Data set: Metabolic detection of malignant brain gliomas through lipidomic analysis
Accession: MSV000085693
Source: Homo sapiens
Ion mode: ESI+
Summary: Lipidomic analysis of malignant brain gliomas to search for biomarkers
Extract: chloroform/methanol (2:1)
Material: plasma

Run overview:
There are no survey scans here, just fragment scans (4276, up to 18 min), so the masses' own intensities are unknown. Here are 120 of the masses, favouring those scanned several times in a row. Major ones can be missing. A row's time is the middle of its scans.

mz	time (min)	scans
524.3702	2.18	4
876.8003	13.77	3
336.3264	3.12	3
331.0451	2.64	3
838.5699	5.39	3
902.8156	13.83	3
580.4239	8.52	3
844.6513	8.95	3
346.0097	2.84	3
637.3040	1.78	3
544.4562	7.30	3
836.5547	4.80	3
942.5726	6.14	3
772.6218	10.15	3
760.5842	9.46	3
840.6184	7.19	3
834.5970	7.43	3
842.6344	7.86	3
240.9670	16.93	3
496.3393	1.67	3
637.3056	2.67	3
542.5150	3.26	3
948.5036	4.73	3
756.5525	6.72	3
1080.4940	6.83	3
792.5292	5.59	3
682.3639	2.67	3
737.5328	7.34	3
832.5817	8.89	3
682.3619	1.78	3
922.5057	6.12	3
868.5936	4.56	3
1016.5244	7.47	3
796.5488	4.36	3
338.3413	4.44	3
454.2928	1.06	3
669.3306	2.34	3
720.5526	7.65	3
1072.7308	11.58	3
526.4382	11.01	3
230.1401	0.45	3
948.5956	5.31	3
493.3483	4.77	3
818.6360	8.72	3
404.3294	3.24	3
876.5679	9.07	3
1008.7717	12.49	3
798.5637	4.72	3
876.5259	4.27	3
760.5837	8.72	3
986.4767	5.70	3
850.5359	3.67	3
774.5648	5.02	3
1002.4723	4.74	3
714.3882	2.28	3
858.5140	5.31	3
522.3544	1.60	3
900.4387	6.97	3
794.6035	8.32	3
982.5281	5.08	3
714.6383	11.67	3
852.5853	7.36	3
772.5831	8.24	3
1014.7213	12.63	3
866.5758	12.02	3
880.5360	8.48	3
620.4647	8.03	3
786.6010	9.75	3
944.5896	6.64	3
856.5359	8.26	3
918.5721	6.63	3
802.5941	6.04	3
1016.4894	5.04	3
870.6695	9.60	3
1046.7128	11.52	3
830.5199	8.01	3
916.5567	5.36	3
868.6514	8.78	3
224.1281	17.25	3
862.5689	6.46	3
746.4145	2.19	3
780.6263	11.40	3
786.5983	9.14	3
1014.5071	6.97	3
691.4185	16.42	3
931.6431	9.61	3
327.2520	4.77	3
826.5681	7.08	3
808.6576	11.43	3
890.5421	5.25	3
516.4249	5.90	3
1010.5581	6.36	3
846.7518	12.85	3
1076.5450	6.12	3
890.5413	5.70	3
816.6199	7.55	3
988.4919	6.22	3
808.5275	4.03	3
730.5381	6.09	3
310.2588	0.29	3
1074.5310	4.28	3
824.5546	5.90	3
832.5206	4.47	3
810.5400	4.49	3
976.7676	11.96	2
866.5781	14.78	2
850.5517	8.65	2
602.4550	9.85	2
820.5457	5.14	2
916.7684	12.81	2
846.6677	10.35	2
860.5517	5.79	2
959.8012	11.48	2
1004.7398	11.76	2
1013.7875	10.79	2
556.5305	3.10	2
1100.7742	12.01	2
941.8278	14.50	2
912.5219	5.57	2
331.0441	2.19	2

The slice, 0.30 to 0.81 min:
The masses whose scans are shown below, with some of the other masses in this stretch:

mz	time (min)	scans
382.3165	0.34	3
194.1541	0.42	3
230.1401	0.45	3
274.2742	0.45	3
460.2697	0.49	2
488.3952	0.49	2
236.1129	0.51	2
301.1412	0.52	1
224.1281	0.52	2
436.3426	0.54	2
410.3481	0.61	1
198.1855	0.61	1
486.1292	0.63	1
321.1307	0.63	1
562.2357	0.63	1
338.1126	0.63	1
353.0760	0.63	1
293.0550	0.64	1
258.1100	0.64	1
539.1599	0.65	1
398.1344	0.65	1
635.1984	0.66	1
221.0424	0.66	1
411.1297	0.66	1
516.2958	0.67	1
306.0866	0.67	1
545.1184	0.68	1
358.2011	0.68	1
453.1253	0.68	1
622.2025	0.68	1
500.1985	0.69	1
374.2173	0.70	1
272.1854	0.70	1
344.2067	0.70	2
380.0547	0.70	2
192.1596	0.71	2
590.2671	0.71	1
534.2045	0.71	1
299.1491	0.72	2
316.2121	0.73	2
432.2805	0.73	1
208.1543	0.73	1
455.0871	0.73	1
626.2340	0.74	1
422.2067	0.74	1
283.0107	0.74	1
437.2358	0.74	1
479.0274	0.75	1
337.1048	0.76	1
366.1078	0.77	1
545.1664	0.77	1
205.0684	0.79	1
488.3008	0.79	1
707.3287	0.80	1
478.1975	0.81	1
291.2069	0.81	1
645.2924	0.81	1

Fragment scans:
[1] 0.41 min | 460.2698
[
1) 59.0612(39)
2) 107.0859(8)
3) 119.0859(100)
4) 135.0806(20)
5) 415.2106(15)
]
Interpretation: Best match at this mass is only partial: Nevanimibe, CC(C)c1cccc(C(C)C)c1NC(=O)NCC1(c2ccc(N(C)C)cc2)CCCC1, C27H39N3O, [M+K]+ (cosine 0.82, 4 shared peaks). No formula scored well. Small ions: 119.0859 C9H11+, 107.0859 C8H11+, 59.0612 C2H7N2+.

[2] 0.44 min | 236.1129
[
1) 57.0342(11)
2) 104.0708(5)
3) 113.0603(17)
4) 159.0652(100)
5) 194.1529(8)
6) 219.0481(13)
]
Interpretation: Likely triacetin, CC(=O)OCC(COC(C)=O)OC(C)=O or a close isomer (C9H14O6, [M+NH4]+).
Ranked candidates for C9H14O6 [M+NH4]+:
triacetin, CC(=O)OCC(COC(C)=O)OC(C)=O, p=0.42
1,1-diacetyloxypropan-2-yl acetate, CC(=O)OC(C)C(OC(C)=O)OC(C)=O, p=0.04
something else, p=0.54
Annotated peaks:
57.0342: C3H5O+
113.0603: C6H9O2+
159.0652: C7H11O4+ (C2H7NO2 lost)

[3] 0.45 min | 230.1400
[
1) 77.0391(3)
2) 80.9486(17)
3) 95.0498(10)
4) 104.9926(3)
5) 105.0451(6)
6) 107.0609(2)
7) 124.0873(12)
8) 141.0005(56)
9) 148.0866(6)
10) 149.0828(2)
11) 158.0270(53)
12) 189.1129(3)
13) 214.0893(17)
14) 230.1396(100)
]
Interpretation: Best ion formula, uncertain: C11H20NO4+. This scan alone may not settle the call. Some main peaks are unassigned, so the spectrum may be mixed.

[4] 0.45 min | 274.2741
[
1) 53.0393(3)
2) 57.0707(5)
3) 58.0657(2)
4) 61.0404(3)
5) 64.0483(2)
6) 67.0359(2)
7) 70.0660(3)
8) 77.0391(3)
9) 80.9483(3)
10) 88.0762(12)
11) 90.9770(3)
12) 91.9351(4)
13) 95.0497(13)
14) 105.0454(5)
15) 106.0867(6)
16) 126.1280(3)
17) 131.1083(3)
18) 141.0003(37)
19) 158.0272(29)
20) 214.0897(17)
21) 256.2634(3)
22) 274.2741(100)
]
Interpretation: Ion formula C16H36NO2+; adduct and structure open.

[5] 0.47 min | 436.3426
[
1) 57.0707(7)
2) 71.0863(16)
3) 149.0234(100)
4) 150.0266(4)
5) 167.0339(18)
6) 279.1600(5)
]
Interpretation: C26H46NO4+; most likely C26H42O4 as [M+NH4]+. No structure assigned. Class: Benzene and substituted derivatives.
Ranked candidates for C26H42O4 [M+NH4]+:
Dinonyl phthalate, CCCCCCCCCOC(=O)c1ccccc1C(=O)OCCCCCCCCC, p=0.11
Octyl decyl phthalate, CCCCCCCCCCOC(=O)c1ccccc1C(=O)OCCCCCCCC, p=0.05
1-O-heptyl 2-O-undecyl benzene-1,2-dicarboxylate, CCCCCCCCCCCOC(=O)c1ccccc1C(=O)OCCCCCCC, p=0.04
bis(2-ethylheptyl) benzene-1,2-dicarboxylate, CCCCCC(CC)COC(=O)c1ccccc1C(=O)OCC(CC)CCCCC, p=0.03
something else, p=0.77
Annotated peaks:
57.0707: C4H9+
71.0863: C5H11+
149.0234: C8H5O3+
167.0339: C8H7O4+
279.1600: C16H23O4+

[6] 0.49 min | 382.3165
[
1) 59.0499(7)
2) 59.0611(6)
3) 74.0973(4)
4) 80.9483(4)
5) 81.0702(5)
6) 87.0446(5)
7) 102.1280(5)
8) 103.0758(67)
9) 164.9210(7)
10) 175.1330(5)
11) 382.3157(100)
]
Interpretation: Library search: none. Tentative formulas, best first: C20H40N5O2+, score 0.31. Small ions: 102.1280 C6H16N+, 87.0446 C4H7O2+, 81.0702 C6H9+, 74.0973 C4H12N+, 59.0611 C2H7N2+, 59.0499 C3H7O+.

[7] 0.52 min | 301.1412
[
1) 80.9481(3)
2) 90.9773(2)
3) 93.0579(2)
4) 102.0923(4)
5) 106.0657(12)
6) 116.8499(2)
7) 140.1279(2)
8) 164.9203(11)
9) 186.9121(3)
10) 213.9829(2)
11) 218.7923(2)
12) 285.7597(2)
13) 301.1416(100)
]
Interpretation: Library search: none. No formula scored well. Small ions: 106.0657 C7H8N+, 102.0923 C5H12NO+.

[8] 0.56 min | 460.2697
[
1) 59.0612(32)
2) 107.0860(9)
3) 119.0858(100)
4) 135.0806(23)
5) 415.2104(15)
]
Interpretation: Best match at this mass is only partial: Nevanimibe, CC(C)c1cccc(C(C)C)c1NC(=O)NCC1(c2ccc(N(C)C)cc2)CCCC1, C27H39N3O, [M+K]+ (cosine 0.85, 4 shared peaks). No formula scored well. Small ions: 119.0858 C9H11+, 107.0860 C8H11+, 59.0612 C2H7N2+.

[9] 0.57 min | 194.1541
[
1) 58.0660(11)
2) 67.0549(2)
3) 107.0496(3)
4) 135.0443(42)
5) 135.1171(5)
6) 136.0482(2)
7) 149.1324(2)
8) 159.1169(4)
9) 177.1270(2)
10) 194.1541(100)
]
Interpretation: C12H20NO+; most likely C12H19NO as [M+H]+. No structure assigned.

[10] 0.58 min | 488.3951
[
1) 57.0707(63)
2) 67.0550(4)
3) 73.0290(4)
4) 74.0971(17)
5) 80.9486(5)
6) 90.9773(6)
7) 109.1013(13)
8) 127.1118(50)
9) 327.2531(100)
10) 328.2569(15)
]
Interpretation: Best ion formula, uncertain: C27H54NO6+.
Annotated peaks:
57.0707: C4H9+
67.0550: C5H7+
73.0290: C3H5O2+
109.1013: C8H13+
127.1118: C8H15O+
327.2531: C19H35O4+

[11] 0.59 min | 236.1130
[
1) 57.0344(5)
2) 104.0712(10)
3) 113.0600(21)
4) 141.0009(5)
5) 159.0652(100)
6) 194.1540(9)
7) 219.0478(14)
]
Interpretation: Likely triacetin, CC(=O)OCC(COC(C)=O)OC(C)=O or a close isomer (C9H14O6, [M+NH4]+).
Ranked candidates for C9H14O6 [M+NH4]+:
triacetin, CC(=O)OCC(COC(C)=O)OC(C)=O, p=0.42
1,1-diacetyloxypropan-2-yl acetate, CC(=O)OC(C)C(OC(C)=O)OC(C)=O, p=0.04
something else, p=0.54
Annotated peaks:
57.0344: C3H5O+
113.0600: C6H9O2+
159.0652: C7H11O4+ (C2H7NO2 lost)

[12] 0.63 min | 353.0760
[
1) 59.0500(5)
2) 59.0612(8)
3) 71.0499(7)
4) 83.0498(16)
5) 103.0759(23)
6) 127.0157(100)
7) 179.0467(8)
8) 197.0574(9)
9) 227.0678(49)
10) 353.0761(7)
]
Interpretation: C9H23O10P2+; most likely C9H22O10P2 as [M+H]+. No structure assigned.
Ranked candidates for C9H22O10P2 [M+H]+:
COP(=O)(OC)OCC(CO)(CO)COP(=O)(OC)OC (in silico), p=0.21
something else, p=0.79
Annotated peaks:
59.0500: C3H7O+
71.0499: C4H7O+
83.0498: C5H7O+
103.0759: C5H11O2+
127.0157: C2H8O4P+
179.0467: C6H12O4P+
197.0574: C6H14O5P+
227.0678: C7H16O6P+
353.0761: precursor

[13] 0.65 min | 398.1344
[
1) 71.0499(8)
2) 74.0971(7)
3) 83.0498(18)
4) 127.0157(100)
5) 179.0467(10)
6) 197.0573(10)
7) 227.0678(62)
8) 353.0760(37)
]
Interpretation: C11H30NO10P2+; most likely C11H26O10P2 as [M+NH4]+. No structure assigned.
Ranked candidates for C11H26O10P2 [M+NH4]+:
CCOP(=O)(OCC)OCC(CO)(CO)COP(=O)(OC)OC (in silico), p=0.22
something else, p=0.78
Annotated peaks:
71.0499: C4H7O+
83.0498: C5H7O+
127.0157: C2H8O4P+
179.0467: C6H12O4P+
197.0573: C6H14O5P+
227.0678: C7H16O6P+
353.0760: C9H23O10P2+ (C2H7N lost)

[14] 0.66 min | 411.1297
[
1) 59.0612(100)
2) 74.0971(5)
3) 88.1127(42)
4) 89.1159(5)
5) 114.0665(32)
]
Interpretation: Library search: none. Tentative formulas, best first: C20H19N4O6+, score 0.17. Small ions: 88.1127 C5H14N+, 74.0971 C4H12N+, 59.0612 C2H7N2+.

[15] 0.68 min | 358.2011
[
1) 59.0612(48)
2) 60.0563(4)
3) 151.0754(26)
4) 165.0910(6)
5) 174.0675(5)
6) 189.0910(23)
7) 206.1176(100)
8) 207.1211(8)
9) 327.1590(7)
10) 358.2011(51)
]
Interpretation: Ion formula C21H28NO4+; adduct and structure open. Class: Isoquinolines and derivatives.
Annotated peaks:
151.0754: C9H11O2+
165.0910: C10H13O2+
189.0910: C12H13O2+
206.1176: C12H16NO2+
327.1590: C20H23O4+ (CH5N lost)
358.2011: precursor

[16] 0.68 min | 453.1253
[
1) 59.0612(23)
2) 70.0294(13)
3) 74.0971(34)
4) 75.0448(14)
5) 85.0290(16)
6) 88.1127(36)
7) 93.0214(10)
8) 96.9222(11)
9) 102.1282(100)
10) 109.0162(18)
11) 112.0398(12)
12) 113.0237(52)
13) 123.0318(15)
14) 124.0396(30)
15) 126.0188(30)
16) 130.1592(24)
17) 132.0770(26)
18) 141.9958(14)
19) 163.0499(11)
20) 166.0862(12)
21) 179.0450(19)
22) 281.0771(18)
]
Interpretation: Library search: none. Tentative formulas, best first: C18H21N4O10+, score 0.27. Small ions: 130.1592 C8H20N+, 126.0188 C5H4NO3+, 113.0237 C5H5O3+, 112.0398 C5H6NO2+, 102.1282 C6H16N+, 88.1127 C5H14N+, 85.0290 C4H5O2+, 75.0448 C3H7O2+, 74.0971 C4H12N+, 70.0294 C3H4NO+, 59.0612 C2H7N2+.

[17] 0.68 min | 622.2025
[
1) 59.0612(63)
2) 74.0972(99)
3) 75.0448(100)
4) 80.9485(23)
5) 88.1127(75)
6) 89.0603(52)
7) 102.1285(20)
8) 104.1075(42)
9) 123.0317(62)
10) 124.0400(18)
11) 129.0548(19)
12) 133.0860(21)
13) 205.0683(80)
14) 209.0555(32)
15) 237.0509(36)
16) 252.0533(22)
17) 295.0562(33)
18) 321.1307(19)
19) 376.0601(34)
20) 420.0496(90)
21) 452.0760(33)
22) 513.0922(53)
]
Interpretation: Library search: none. No formula scored well. Small ions: 124.0400 C6H6NO2+, 104.1075 C5H14NO+, 102.1285 C6H16N+, 89.0603 C4H9O2+, 88.1127 C5H14N+, 75.0448 C3H7O2+, 74.0972 C4H12N+, 59.0612 C2H7N2+. Possible markers: 104.1075 (choline), 89.0603 (polyethylene glycol unit).

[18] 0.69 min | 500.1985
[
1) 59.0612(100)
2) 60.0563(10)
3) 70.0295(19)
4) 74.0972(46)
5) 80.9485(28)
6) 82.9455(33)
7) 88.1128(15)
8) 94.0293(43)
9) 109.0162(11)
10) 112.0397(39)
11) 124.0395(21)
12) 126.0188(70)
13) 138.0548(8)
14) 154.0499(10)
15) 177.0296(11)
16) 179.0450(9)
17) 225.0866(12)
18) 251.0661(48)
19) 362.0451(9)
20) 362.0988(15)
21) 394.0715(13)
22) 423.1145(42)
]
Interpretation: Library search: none. No formula scored well. Small ions: 126.0188 C5H4NO3+, 112.0397 C5H6NO2+, 88.1128 C5H14N+, 74.0972 C4H12N+, 70.0295 C3H4NO+, 59.0612 C2H7N2+.

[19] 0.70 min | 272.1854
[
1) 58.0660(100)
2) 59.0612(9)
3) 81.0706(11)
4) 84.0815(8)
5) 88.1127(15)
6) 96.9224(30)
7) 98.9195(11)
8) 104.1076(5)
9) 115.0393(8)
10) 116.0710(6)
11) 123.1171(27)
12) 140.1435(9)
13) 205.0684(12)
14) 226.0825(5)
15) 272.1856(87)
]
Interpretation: C14H26NO4+; most likely C14H25NO4 as [M+H]+. No structure assigned.
Ranked candidates for C14H25NO4 [M+H]+:
CC1(C)CC(OC(=O)CCCC(=O)O)CC(C)(C)N1, p=0.28
COC(=O)CCC(=O)OC1CC(C)(C)NC(C)(C)C1, p=0.21
something else, p=0.51
Annotated peaks:
58.0660: C3H8N+
81.0706: C6H9+
84.0815: C5H10N+
88.1127: C5H14N+
104.1076: C5H14NO+
115.0393: C5H7O3+
116.0710: C5H10NO2+
123.1171: C9H15+
140.1435: C9H18N+
272.1856: precursor

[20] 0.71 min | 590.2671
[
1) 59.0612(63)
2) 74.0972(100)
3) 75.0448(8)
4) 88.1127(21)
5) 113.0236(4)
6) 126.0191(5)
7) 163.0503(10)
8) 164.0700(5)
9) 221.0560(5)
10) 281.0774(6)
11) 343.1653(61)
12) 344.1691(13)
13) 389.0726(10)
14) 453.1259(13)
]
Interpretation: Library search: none. No formula scored well. Small ions: 88.1127 C5H14N+, 75.0448 C3H7O2+, 74.0972 C4H12N+, 59.0612 C2H7N2+.

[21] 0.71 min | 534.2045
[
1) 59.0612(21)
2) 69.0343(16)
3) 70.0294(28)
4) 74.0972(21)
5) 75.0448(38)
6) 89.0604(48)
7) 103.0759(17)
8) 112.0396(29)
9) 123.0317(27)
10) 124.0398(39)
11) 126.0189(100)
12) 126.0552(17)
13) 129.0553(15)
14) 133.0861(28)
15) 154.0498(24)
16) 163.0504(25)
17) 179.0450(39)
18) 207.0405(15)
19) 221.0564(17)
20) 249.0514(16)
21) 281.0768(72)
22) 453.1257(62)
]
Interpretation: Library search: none. No formula scored well. Small ions: 126.0189 C5H4NO3+, 112.0396 C5H6NO2+, 103.0759 C5H11O2+, 89.0604 C4H9O2+, 75.0448 C3H7O2+, 74.0972 C4H12N+, 70.0294 C3H4NO+, 69.0343 C4H5O+, 59.0612 C2H7N2+. Possible markers: 89.0604 (polyethylene glycol unit).

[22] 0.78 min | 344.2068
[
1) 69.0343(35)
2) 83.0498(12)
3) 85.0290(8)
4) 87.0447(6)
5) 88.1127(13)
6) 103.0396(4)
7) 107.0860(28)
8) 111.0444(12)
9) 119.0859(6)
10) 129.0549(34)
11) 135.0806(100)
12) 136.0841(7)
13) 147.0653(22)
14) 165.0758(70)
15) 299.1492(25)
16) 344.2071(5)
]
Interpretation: Best ion formula, uncertain: C17H30NO6+.
Annotated peaks:
69.0343: C4H5O+
83.0498: C5H7O+
85.0290: C4H5O2+
87.0447: C4H7O2+
103.0396: C4H7O3+
107.0860: C8H11+
111.0444: C6H7O2+
119.0859: C9H11+
129.0549: C6H9O3+
135.0806: C9H11O+
147.0653: C6H11O4+
165.0758: C6H13O5+
299.1492: C15H23O6+ (C2H7N lost)
344.2071: precursor

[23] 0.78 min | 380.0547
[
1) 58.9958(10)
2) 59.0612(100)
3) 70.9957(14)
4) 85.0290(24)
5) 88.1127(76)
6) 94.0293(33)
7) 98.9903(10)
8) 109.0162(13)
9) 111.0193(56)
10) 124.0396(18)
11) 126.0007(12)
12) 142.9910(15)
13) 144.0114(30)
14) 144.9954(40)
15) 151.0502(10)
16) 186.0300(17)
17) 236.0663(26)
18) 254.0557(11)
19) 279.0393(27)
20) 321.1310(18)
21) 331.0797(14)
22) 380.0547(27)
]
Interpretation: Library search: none. Tentative formulas, best first: C16H15FN3O3S2+, score 0.62; C15H14N3O7S+, score 0.38. Assuming C16H15FN3O3S2+: assigned product ions: 279.0393 C16H8FN2S+, 254.0557 C13H8N3O3+, 236.0663 C11H11FN3S+, 151.0502 C7H7N2O2+, 144.9954 C5H5O3S+, 144.0114 C5H6NO2S+, 142.9910 C4H3N2O2S+, 126.0007 C5H4NOS+, 124.0396 C6H6NO2+, 111.0193 C4H3N2O2+, 98.9903 C4H3OS+, 85.0290 C4H5O2+, 70.9957 C3H3S+, 59.0612 C2H7N2+, 58.9958 C2H3S+.

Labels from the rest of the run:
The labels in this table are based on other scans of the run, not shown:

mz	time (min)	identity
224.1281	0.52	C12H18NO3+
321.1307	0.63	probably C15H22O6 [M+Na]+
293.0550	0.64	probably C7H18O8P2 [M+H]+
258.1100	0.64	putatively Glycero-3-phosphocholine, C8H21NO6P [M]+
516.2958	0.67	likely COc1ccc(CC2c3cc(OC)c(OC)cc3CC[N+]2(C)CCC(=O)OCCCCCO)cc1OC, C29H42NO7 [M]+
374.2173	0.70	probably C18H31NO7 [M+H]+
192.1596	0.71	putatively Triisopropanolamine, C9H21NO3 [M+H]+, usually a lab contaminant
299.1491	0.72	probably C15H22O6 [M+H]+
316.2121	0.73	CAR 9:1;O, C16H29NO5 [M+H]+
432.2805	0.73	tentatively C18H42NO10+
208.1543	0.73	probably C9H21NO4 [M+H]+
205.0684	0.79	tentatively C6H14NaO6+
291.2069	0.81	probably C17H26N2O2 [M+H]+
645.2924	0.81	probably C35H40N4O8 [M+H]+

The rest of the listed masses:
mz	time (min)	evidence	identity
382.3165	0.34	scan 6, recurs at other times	no label (perhaps background, or a peak's tail)
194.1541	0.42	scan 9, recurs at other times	probably C12H19NO [M+H]+ (perhaps background, or a peak's tail)
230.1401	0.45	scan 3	tentatively C11H20NO4+ (the spectrum may be mixed)
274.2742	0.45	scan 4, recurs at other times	probably C16H36NO2+ (perhaps background, or a peak's tail)
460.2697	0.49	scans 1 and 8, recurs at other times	no label (perhaps background, or a peak's tail)
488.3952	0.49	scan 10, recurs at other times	tentatively C27H54NO6+ (perhaps background, or a peak's tail)
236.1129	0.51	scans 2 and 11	likely triacetin or an isomer, C9H14O6 [M+NH4]+
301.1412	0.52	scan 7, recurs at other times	no label (perhaps background, or a peak's tail)
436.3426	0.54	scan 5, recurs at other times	probably C26H42O4 [M+NH4]+ (perhaps background, or a peak's tail)
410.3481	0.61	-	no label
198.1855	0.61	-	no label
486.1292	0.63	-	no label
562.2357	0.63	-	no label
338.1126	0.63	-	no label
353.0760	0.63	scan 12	probably C9H22O10P2 [M+H]+
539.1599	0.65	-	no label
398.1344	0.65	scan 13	probably C11H26O10P2 [M+NH4]+
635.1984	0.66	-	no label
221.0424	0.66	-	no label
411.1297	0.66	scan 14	no label
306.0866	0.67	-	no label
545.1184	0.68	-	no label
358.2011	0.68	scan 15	C21H28NO4+
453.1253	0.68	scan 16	no label
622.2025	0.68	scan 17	no label
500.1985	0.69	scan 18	no label
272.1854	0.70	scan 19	probably C14H25NO4 [M+H]+
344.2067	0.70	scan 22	tentatively C17H30NO6+
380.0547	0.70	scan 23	no label
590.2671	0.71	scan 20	no label
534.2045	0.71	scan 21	no label
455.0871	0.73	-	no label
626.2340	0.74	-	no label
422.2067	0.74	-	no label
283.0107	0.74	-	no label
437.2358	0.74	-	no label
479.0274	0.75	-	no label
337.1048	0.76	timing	probably [M+K]+ of the molecule that gives 299.1491 (C15H22O6)
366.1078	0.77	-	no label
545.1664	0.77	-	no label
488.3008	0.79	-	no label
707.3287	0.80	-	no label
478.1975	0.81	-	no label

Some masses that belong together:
- At 0.72 min, 2 masses probably come from one molecule, C15H22O6: 299.1491 [M+H]+ and 337.1048 [M+K]+.